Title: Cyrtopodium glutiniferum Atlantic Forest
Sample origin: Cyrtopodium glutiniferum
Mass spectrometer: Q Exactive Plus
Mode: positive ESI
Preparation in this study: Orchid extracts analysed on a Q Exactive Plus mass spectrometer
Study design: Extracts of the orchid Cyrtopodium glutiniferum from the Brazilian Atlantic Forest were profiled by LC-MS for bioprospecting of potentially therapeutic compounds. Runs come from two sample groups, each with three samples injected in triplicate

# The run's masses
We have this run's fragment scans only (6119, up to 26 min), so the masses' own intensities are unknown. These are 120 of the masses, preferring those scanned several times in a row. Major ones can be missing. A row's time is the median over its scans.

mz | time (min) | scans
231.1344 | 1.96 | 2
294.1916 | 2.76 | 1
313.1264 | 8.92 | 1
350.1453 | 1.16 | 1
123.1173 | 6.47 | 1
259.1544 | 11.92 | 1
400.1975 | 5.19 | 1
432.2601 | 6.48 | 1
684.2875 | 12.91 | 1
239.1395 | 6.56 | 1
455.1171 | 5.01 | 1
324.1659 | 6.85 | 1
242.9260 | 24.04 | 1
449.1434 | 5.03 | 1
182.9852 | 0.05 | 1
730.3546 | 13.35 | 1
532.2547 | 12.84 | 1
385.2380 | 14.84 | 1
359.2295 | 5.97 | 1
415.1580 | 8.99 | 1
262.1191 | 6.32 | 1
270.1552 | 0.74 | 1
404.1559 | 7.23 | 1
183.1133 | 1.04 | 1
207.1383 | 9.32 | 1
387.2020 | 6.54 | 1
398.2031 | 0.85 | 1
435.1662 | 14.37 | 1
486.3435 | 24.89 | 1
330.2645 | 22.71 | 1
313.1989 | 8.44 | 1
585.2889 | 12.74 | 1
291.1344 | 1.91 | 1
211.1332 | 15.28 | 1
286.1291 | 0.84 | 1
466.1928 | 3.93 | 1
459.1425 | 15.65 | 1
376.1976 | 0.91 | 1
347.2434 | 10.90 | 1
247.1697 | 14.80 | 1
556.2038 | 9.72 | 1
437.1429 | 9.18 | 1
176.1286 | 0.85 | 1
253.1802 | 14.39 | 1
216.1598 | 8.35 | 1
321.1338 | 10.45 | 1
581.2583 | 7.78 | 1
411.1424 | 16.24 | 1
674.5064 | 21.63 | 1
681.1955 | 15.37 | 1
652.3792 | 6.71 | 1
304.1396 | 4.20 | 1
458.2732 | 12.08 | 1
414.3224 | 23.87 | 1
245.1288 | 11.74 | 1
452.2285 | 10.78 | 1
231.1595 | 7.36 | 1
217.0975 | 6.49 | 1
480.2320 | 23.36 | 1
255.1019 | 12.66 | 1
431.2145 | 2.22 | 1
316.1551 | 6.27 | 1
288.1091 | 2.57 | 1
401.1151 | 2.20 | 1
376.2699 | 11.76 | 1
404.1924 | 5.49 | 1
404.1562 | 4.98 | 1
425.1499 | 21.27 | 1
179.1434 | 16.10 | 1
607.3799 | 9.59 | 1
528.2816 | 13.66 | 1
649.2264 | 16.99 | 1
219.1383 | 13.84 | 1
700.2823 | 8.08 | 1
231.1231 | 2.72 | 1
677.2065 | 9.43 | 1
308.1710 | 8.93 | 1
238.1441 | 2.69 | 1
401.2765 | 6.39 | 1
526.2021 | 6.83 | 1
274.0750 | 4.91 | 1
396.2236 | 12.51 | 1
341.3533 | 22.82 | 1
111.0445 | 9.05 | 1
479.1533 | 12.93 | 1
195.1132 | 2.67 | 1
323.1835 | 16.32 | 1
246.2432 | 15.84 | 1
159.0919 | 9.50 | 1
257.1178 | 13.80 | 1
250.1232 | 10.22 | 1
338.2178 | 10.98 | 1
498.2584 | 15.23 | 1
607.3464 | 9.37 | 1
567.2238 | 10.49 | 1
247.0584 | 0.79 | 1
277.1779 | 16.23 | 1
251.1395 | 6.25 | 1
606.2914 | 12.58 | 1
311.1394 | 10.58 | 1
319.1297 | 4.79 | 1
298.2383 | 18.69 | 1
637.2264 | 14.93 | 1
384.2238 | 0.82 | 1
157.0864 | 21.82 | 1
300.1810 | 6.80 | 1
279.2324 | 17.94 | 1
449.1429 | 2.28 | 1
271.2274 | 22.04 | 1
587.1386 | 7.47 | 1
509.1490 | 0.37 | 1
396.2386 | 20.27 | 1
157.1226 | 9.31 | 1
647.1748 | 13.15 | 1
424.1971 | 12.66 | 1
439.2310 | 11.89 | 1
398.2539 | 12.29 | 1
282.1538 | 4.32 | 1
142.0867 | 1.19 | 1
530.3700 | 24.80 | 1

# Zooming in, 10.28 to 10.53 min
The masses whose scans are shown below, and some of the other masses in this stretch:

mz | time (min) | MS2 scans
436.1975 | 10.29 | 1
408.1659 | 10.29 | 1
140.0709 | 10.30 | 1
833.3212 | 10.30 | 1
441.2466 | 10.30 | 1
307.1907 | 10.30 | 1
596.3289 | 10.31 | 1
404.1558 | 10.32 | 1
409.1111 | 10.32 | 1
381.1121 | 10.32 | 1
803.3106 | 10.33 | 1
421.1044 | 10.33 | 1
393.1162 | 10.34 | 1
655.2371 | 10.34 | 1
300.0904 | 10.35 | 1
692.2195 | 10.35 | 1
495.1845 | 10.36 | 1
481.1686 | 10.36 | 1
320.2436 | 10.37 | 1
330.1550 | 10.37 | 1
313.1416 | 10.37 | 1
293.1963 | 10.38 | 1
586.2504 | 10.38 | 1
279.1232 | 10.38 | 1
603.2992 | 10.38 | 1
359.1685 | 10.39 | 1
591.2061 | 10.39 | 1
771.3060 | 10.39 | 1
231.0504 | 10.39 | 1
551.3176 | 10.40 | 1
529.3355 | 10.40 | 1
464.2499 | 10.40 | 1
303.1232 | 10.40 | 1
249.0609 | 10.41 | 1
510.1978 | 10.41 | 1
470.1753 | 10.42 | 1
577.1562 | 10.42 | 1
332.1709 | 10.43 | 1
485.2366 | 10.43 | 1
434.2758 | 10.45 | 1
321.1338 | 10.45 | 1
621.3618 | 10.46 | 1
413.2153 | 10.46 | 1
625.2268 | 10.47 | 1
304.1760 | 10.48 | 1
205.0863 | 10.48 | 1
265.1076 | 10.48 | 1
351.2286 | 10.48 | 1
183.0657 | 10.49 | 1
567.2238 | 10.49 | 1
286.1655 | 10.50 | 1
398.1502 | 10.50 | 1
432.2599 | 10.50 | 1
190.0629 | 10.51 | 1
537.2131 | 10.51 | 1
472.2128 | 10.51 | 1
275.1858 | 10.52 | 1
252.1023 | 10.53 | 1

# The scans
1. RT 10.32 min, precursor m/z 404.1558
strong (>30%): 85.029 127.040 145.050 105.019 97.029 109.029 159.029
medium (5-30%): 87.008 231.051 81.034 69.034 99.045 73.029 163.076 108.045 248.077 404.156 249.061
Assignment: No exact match. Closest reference: a known compound, Cc1cc(OC2OC(COC(=O)CC(=O)O)C(O)C(O)C2O)c(C(C)C)cc1O ([M+NH4]+ 432.1864), shifted by -28.0313 (-C2H4). So [M+NH4]+ of C17H22O10.
Annotated peaks:
  404.156 = C17H26NO10+ (precursor)
  231.051 = C9H11O7+ (loss of C8H15NO3)
  163.076 = C10H11O2+
  159.029 = C6H7O5+
  145.050 = C6H9O4+
  127.040 = C6H7O3+
  109.029 = C6H5O2+
  108.045 = C6H6NO+
  105.019 = C3H5O4+
  99.045 = C5H7O2+
  97.029 = C5H5O2+
  87.008 = C3H3O3+
  85.029 = C4H5O2+
  81.034 = C5H5O+
  73.029 = C3H5O2+
  69.034 = C4H5O+

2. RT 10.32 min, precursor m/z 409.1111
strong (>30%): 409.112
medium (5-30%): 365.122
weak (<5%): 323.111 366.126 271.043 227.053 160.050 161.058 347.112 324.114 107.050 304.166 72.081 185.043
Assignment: Appears at about the same time as scan 1, and the two masses fit one molecule, C17H22O10, as [M+NH4]+ there and [M+Na]+ here. The ion is then C17H22NaO10+.
Annotated peaks:
  409.112 = C17H22NaO10+ (precursor)
  365.122 = C16H22NaO8+ (loss of CO2)
  347.112 = C16H20NaO7+ (loss of CH2O3)
  323.111 = C14H20NaO7+ (loss of C3H2O3)
  271.043 = C9H12NaO8+ (loss of C8H10O2)
  227.053 = C8H12NaO6+ (loss of C9H10O4)
  161.058 = C8H10NaO2+
Chance of each structure for C17H22O10 [M+Na]+:
  COc1cc(C)ccc1OC1OC(COC(=O)CC(=O)O)C(O)C(O)C1O (in silico): 8%
  O=C(O)CC(=O)OCC1OC(OCCc2ccc(O)cc2)C(O)C(O)C1O: 4%
  none of these: 88%

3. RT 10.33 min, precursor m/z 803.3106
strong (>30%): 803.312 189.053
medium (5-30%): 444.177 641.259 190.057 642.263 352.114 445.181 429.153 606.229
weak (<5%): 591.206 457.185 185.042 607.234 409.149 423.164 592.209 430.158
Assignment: Likely formula C38H52O17 ([M+Na]+, ion C38H52NaO17+). (p = 0.98). Likely class: Lignan glycosides.
Annotated peaks:
  803.312 = C38H52NaO17+ (precursor)
  641.259 = C32H42NaO12+ (loss of C6H10O5)
  457.185 = C23H30NaO8+
  444.177 = C22H29NaO8+•
  429.153 = C21H26NaO8+
  189.053 = C9H10NaO3+
  185.042 = C6H10NaO5+
Chance of each structure for C38H52O17 [M+Na]+:
  COc1cc(C(O)C(CO)Oc2c(OC)cc(CC(CO)C(CO)Cc3cc(OC)c(OC4OC(CO)C(O)C(O)C4O)c(OC)c3)cc2OC)ccc1O (in silico): 14%
  none of these: 86%

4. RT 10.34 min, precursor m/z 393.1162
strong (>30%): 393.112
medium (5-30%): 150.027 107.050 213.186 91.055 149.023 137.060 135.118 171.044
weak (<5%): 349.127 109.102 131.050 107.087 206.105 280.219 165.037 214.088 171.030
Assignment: Losses from the precursor: CO2 to 349.127. Low-mass fragments fit 171.030 C7H7O5+, 135.118 C10H15+, 109.102 C8H13+, 107.050 C7H7O+, 91.055 C7H7+.

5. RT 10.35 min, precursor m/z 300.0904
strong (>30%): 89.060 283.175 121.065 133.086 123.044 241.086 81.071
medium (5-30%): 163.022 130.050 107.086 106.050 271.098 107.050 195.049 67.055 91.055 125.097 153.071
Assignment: Low-mass fragments fit 125.097 C8H13O+, 123.044 C7H7O2+, 121.065 C8H9O+, 107.086 C8H11+, 107.050 C7H7O+, 106.050 C3H8NO3+, 91.055 C7H7+, 89.060 C4H9O2+, 81.071 C6H9+, 67.055 C5H7+.

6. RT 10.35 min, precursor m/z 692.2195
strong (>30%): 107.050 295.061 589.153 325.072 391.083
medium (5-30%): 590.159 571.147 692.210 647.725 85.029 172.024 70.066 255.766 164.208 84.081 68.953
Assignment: Low-mass fragments fit 107.050 C7H7O+, 85.029 C4H5O2+, 84.081 C5H10N+, 70.066 C4H8N+.

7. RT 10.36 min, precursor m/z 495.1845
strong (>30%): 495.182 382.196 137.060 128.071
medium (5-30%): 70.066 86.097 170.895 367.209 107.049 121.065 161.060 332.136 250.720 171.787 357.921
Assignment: Low-mass fragments fit 128.071 C6H10NO2+, 121.065 C8H9O+, 107.049 C7H7O+, 86.097 C5H12N+, 70.066 C4H8N+.

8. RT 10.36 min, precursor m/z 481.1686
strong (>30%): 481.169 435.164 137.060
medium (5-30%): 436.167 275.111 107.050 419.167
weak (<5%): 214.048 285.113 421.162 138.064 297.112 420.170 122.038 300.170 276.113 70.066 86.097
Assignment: Losses from the precursor: CH2O2 to 435.164. Low-mass fragments fit 107.050 C7H7O+.

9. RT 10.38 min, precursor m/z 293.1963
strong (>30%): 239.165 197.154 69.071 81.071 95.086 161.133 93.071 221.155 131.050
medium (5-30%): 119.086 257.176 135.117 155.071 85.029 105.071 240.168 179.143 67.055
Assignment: Likely formula C14H28O6 ([M+H]+, ion C14H29O6+). (p = 0.88).
Annotated peaks:
  257.176 = C14H25O4+ (loss of 2 H2O)
  239.165 = C14H23O3+ (loss of 3 H2O)
  221.155 = C14H21O2+
  197.154 = C12H21O2+
  179.143 = C12H19O+
  161.133 = C12H17+
  155.071 = C8H11O3+
  135.117 = C10H15+
  131.050 = C9H7O+
  119.086 = C9H11+
  105.071 = C8H9+
  95.086 = C7H11+
  93.071 = C7H9+
  85.029 = C4H5O2+
  81.071 = C6H9+
  69.071 = C5H9+
  67.055 = C5H7+

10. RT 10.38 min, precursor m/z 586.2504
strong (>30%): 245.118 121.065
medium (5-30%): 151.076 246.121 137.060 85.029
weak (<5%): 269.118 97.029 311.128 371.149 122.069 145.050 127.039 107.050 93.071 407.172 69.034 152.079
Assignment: Likely formula C27H36O13 ([M+NH4]+, ion C27H40NO13+). (p = 1.00). Likely class: Stilbenes.
Annotated peaks:
  245.118 = C15H17O3+
  151.076 = C9H11O2+
  137.060 = C8H9O2+
  121.065 = C8H9O+
  85.029 = C4H5O2+

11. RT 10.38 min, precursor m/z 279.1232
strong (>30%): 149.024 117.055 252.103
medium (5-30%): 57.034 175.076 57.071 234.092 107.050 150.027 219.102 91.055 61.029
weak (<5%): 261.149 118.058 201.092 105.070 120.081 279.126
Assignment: Ion formula C15H19O5+; adduct and structure open. (p = 1.00).
Annotated peaks:
  279.126 = C15H19O5+ (precursor)
  219.102 = C13H15O3+ (loss of C2H4O2)
  201.092 = C13H13O2+ (loss of C2H6O3)
  175.076 = C11H11O2+ (loss of C4H8O3)
  149.024 = C8H5O3+ (loss of C7H14O2)
  117.055 = C5H9O3+ (loss of C10H10O2)
  107.050 = C7H7O+ (loss of C8H12O4)
  91.055 = C7H7+ (loss of C8H12O5)
  61.029 = C2H5O2+
  57.071 = C4H9+
  57.034 = C3H5O+

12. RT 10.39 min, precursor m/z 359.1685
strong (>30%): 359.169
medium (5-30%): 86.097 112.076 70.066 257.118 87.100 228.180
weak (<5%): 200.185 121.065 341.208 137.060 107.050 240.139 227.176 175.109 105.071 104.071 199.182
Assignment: Low-mass fragments fit 121.065 C8H9O+, 112.076 C6H10NO+, 107.050 C7H7O+, 105.071 C8H9+, 104.071 C4H10NO2+, 86.097 C5H12N+, 70.066 C4H8N+.

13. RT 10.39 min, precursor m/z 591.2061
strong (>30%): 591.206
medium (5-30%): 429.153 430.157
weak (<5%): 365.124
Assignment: Comes out with scan 10, and together they fit one molecule, C27H36O13, as [M+NH4]+ there and [M+Na]+ here. That would make the ion C27H36NaO13+.
Annotated peaks:
  591.206 = C27H36NaO13+ (precursor)
  429.153 = C21H26NaO8+ (loss of C6H10O5)
  365.124 = C16H22NaO8+
Chance of each structure for C27H36O13 [M+Na]+:
  COc1cc(C2c3c(cc(OC)c(OC4OC(CO)C(O)C(O)C4O)c3OC)CC(O)(CO)C2CO)ccc1O: 19%
  COC(=O)C1=C(O)CCC2C1(C)C(OC1OC(CO)C(O)C(O)C1O)CC1(O)C(=O)OC(c3ccoc3)CC21C: 9%
  none of these: 72%

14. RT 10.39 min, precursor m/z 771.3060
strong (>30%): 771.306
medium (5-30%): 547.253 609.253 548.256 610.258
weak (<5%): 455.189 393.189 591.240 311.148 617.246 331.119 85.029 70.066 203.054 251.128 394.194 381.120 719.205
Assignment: Losses from the precursor: C6H10O5 to 609.253. Low-mass fragments fit 85.029 C4H5O2+.

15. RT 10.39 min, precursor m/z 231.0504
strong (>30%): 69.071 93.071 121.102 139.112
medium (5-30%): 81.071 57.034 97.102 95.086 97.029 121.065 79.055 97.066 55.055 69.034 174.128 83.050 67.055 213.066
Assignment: Ion formula C9H11O7+; adduct and structure open. This ion alone may not settle the call. (p = 0.95).
Annotated peaks:
  97.066 = C6H9O+ (loss of C3H2O6)
  97.029 = C5H5O2+ (loss of C4H6O5)
  83.050 = C5H7O+ (loss of C4H4O6)
  81.071 = C6H9+ (loss of C3H2O7)
  79.055 = C6H7+ (loss of C3H4O7)
  69.071 = C5H9+ (loss of C4H2O7)
  69.034 = C4H5O+ (loss of C5H6O6)
  67.055 = C5H7+ (loss of C4H4O7)
  57.034 = C3H5O+ (loss of C6H6O6)
  55.055 = C4H7+ (loss of C5H4O7)

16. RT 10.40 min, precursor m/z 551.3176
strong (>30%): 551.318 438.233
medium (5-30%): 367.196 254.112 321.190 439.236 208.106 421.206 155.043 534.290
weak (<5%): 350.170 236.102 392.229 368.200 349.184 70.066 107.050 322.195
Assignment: Ion formula C24H44N6NaO7+; adduct and structure open. This ion alone may not settle the call.

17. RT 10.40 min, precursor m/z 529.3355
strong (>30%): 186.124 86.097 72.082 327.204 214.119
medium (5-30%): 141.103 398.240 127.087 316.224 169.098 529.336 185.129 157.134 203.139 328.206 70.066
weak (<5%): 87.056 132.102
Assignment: Likely formula C24H44N6O7 ([M+H]+, ion C24H45N6O7+). (p = 0.99). Likely class: Carboxylic acids and derivatives.
Annotated peaks:
  529.336 = C24H45N6O7+ (precursor)
  327.204 = C15H27N4O4+
  214.119 = C9H16N3O3+
  186.124 = C8H16N3O2+
  185.129 = C9H17N2O2+
  169.098 = C8H13N2O2+
  157.134 = C8H17N2O+
  141.103 = C7H13N2O+
  132.102 = C6H14NO2+
  127.087 = C6H11N2O+
  87.056 = C3H7N2O+
  86.097 = C5H12N+
  72.082 = C4H10N+
  70.066 = C4H8N+

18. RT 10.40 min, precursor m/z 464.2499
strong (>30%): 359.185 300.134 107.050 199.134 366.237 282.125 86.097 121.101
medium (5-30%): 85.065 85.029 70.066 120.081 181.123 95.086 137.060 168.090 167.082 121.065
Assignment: Low-mass fragments fit 167.082 C8H11N2O2+, 121.065 C8H9O+, 120.081 C8H10N+, 107.050 C7H7O+, 95.086 C7H11+, 86.097 C5H12N+, 85.065 C5H9O+, 85.029 C4H5O2+, 70.066 C4H8N+.

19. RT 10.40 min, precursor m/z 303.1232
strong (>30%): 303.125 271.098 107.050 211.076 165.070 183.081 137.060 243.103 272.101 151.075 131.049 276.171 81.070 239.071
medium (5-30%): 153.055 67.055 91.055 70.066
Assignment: Losses from the precursor: CH4O to 271.098, C2H4O2 to 243.103. Low-mass fragments fit 131.049 C9H7O+, 107.050 C7H7O+, 91.055 C7H7+, 81.070 C6H9+, 70.066 C4H8N+, 67.055 C5H7+.

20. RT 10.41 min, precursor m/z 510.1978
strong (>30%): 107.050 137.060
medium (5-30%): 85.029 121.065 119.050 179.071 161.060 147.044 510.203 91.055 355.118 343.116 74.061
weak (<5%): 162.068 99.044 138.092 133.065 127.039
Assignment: Best ion formula, uncertain: C24H32NO11+. (p = 0.84).
Annotated peaks:
  510.203 = C24H32NO11+ (precursor)
  179.071 = C10H11O3+
  161.060 = C10H9O2+
  147.044 = C9H7O2+
  137.060 = C8H9O2+
  133.065 = C9H9O+
  127.039 = C6H7O3+
  121.065 = C8H9O+
  119.050 = C8H7O+
  107.050 = C7H7O+
  99.044 = C5H7O2+
  91.055 = C7H7+
  85.029 = C4H5O2+

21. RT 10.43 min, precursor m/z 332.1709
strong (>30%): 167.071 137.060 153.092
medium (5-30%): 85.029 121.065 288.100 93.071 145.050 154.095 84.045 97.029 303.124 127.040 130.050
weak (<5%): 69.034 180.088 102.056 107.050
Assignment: Ion formula C15H26NO7+; adduct and structure open. (p = 1.00).
Annotated peaks:
  180.088 = C6H14NO5+ (loss of C9H12O2)
  167.071 = C9H11O3+ (loss of C6H15NO4)
  153.092 = C9H13O2+ (loss of C6H13NO5)
  145.050 = C6H9O4+ (loss of C9H17NO3)
  137.060 = C8H9O2+ (loss of C7H17NO5)
  127.040 = C6H7O3+
  121.065 = C8H9O+
  97.029 = C5H5O2+
  93.071 = C7H9+
  85.029 = C4H5O2+
  69.034 = C4H5O+

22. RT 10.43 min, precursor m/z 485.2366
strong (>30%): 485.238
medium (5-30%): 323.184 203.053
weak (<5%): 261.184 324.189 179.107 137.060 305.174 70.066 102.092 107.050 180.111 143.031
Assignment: Likely formula C22H38O10 ([M+Na]+, ion C22H38NaO10+). (p = 0.98).
Annotated peaks:
  485.238 = C22H38NaO10+ (precursor)
  323.184 = C16H28NaO5+ (loss of C6H10O5)
  305.174 = C16H26NaO4+ (loss of C6H12O6)
  261.184 = C15H26NaO2+
  203.053 = C6H12NaO6+
  179.107 = C11H15O2+
  137.060 = C8H9O2+
  107.050 = C7H7O+

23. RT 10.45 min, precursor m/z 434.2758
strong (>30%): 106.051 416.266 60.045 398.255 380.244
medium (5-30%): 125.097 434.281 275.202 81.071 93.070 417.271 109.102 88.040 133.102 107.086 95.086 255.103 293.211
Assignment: Likely formula C21H39NO8 ([M+H]+, ion C21H40NO8+). (p = 0.93).
Annotated peaks:
  434.281 = C21H40NO8+ (precursor)
  416.266 = C21H38NO7+ (loss of H2O)
  398.255 = C21H36NO6+ (loss of 2 H2O)
  380.244 = C21H34NO5+ (loss of 3 H2O)
  275.202 = C18H27O2+
  133.102 = C10H13+
  125.097 = C8H13O+
  109.102 = C8H13+
  107.086 = C8H11+
  106.051 = C3H8NO3+
  95.086 = C7H11+
  93.070 = C7H9+
  88.040 = C3H6NO2+
  81.071 = C6H9+
  60.045 = C2H6NO+

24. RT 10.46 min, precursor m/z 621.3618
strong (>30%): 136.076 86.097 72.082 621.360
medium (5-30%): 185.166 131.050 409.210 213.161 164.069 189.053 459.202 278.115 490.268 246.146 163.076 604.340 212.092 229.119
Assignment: Likely formula C30H48N6O8 ([M+H]+, ion C30H49N6O8+). (p = 1.00).
Annotated peaks:
  621.360 = C30H49N6O8+ (precursor)
  490.268 = C24H36N5O6+ (loss of C6H13NO2)
  459.202 = C23H29N3O7+•
  409.210 = C19H29N4O6+
  278.115 = C13H16N3O4+
  246.146 = C10H20N3O4+
  229.119 = C10H17N2O4+
  213.161 = C11H21N2O2+
  189.053 = C7H5N6O+
  185.166 = C10H21N2O+
  163.076 = C10H11O2+
  136.076 = C8H10NO+
  131.050 = C9H7O+
  86.097 = C5H12N+
  72.082 = C4H10N+

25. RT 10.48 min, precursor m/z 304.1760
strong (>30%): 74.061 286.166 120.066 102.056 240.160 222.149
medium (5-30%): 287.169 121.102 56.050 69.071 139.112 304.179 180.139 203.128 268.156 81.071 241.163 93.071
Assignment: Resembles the [M+H]+ spectrum of 3-hydroxynonanoyl threonine (CCCCCCC(O)CC(=O)NC(C(=O)O)C(C)O, m/z 276.1805); the precursor differs by +CO. So [M+H]+ of C14H25NO6. The scaffold is a hypothesis.
Annotated peaks:
  304.179 = C14H26NO6+ (precursor)
  286.166 = C14H24NO5+ (loss of H2O)
  268.156 = C14H22NO4+ (loss of 2 H2O)
  240.160 = C13H22NO3+ (loss of CH2O2 + H2O)
  139.112 = C9H15O+ (loss of C5H11NO5)
  121.102 = C9H13+ (loss of C5H13NO6)
  120.066 = C4H10NO3+ (loss of C10H16O3)
  102.056 = C4H8NO2+
  93.071 = C7H9+
  81.071 = C6H9+
  74.061 = C3H8NO+
  69.071 = C5H9+
  56.050 = C3H6N+

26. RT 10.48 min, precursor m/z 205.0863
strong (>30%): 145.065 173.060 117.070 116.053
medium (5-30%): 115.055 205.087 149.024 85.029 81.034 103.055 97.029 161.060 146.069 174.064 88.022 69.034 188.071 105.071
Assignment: Ion formula C12H13O3+; adduct and structure open. (p = 1.00).
Annotated peaks:
  205.087 = C12H13O3+ (precursor)
  173.060 = C11H9O2+ (loss of CH4O)
  161.060 = C10H9O2+ (loss of C2H4O)
  149.024 = C8H5O3+ (loss of C4H8)
  145.065 = C10H9O+ (loss of C2H4O2)
  117.070 = C9H9+ (loss of C3H4O3)
  115.055 = C9H7+ (loss of C3H6O3)
  105.071 = C8H9+ (loss of C4H4O3)
  103.055 = C8H7+ (loss of C4H6O3)
  97.029 = C5H5O2+ (loss of C7H8O)
  85.029 = C4H5O2+ (loss of C8H8O)
  81.034 = C5H5O+ (loss of C7H8O2)
  69.034 = C4H5O+ (loss of C8H8O2)

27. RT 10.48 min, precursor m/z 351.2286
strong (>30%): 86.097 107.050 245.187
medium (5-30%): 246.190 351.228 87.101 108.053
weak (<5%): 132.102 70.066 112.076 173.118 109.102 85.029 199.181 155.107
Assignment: Likely formula C19H30N2O4 ([M+H]+, ion C19H31N2O4+). (p = 0.99).
Annotated peaks:
  351.228 = C19H31N2O4+ (precursor)
  245.187 = C12H25N2O3+ (loss of C7H6O)
  107.050 = C7H7O+
  86.097 = C5H12N+

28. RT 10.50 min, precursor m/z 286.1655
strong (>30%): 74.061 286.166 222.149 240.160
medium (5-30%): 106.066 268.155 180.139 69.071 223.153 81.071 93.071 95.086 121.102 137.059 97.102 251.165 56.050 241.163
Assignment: Comes out with scan 25, and together they fit one molecule, C14H25NO6, as [M+H]+ there and [M+H-H2O]+ here. That would make the ion C14H24NO5+.
Annotated peaks:
  286.166 = C14H24NO5+ (precursor)
  240.160 = C13H22NO3+ (loss of CH2O2)
  222.149 = C13H20NO2+ (loss of CH2O2 + H2O)
  180.139 = C11H18NO+ (loss of C3H6O4)
  121.102 = C9H13+ (loss of C5H11NO5)
  106.066 = C7H8N+ (loss of C7H16O5)
  97.102 = C7H13+ (loss of C7H11NO5)
  95.086 = C7H11+ (loss of C7H13NO5)
  93.071 = C7H9+ (loss of C7H15NO5)
  81.071 = C6H9+
  74.061 = C3H8NO+
  69.071 = C5H9+
  56.050 = C3H6N+

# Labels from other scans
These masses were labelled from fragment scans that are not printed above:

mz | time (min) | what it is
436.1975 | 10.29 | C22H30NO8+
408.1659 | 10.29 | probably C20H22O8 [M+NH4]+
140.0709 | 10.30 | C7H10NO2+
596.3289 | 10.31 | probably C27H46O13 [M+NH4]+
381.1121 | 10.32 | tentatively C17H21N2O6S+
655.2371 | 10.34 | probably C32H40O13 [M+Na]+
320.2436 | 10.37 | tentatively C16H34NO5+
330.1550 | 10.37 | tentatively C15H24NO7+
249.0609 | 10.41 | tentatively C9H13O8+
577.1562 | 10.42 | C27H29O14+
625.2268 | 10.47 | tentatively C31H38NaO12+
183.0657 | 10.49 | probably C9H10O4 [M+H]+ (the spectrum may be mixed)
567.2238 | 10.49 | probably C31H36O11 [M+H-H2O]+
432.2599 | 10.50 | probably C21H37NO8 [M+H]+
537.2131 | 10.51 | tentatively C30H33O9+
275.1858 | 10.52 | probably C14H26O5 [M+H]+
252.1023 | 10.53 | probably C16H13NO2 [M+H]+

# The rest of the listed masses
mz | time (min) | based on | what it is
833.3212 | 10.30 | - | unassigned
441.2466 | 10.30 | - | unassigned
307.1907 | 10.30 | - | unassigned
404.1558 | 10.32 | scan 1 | probably C17H22O10 [M+NH4]+
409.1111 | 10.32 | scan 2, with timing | probably [M+Na]+ of the molecule that gives 404.1558 (C17H22O10)
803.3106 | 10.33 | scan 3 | probably C38H52O17 [M+Na]+
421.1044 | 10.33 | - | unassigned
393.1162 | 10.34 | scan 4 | unassigned
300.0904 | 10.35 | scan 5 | unassigned
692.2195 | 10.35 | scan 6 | unassigned
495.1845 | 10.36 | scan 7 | unassigned
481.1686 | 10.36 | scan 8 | unassigned
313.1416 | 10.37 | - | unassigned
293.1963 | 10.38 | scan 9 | probably C14H28O6 [M+H]+
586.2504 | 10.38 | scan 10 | probably C27H36O13 [M+NH4]+
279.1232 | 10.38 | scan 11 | C15H19O5+
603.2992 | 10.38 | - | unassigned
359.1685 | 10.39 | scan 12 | unassigned
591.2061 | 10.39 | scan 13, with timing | probably [M+Na]+ of the molecule that gives 586.2504 (C27H36O13)
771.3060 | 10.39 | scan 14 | unassigned
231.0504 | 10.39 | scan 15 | probably C9H11O7+
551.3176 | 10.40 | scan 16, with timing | probably [M+Na]+ of the molecule that gives 529.3355 (C24H44N6O7)
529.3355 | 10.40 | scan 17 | probably C24H44N6O7 [M+H]+
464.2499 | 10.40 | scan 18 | unassigned
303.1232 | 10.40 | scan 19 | unassigned
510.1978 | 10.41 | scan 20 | tentatively C24H32NO11+
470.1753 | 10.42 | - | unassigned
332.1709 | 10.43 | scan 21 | C15H26NO7+
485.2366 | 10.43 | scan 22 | probably C22H38O10 [M+Na]+
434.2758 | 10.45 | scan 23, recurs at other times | probably C21H39NO8 [M+H]+ (perhaps background, or a peak's tail)
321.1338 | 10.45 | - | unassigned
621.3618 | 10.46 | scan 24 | probably C30H48N6O8 [M+H]+
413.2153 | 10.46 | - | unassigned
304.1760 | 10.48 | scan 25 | probably C14H25NO6 [M+H]+
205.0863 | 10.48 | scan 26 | C12H13O3+
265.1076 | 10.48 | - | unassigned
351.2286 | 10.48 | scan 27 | probably C19H30N2O4 [M+H]+
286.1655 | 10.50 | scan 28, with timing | probably [M+H-H2O]+ of the molecule that gives 304.1760 (C14H25NO6)
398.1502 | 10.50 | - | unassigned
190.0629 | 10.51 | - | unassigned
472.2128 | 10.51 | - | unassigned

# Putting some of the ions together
- At 10.32 min, 2 masses probably come from one molecule, C17H22O10: 404.1558 [M+NH4]+ and 409.1111 [M+Na]+.
- At 10.38 min, 2 masses probably come from one molecule, C27H36O13: 586.2504 [M+NH4]+ and 591.2061 [M+Na]+.
- At 10.40 min, 2 masses probably come from one molecule, C24H44N6O7: 529.3355 [M+H]+ and 551.3176 [M+Na]+.
- At 10.48 min, 2 masses probably come from one molecule, C14H25NO6: 304.1760 [M+H]+ and 286.1655 [M+H-H2O]+.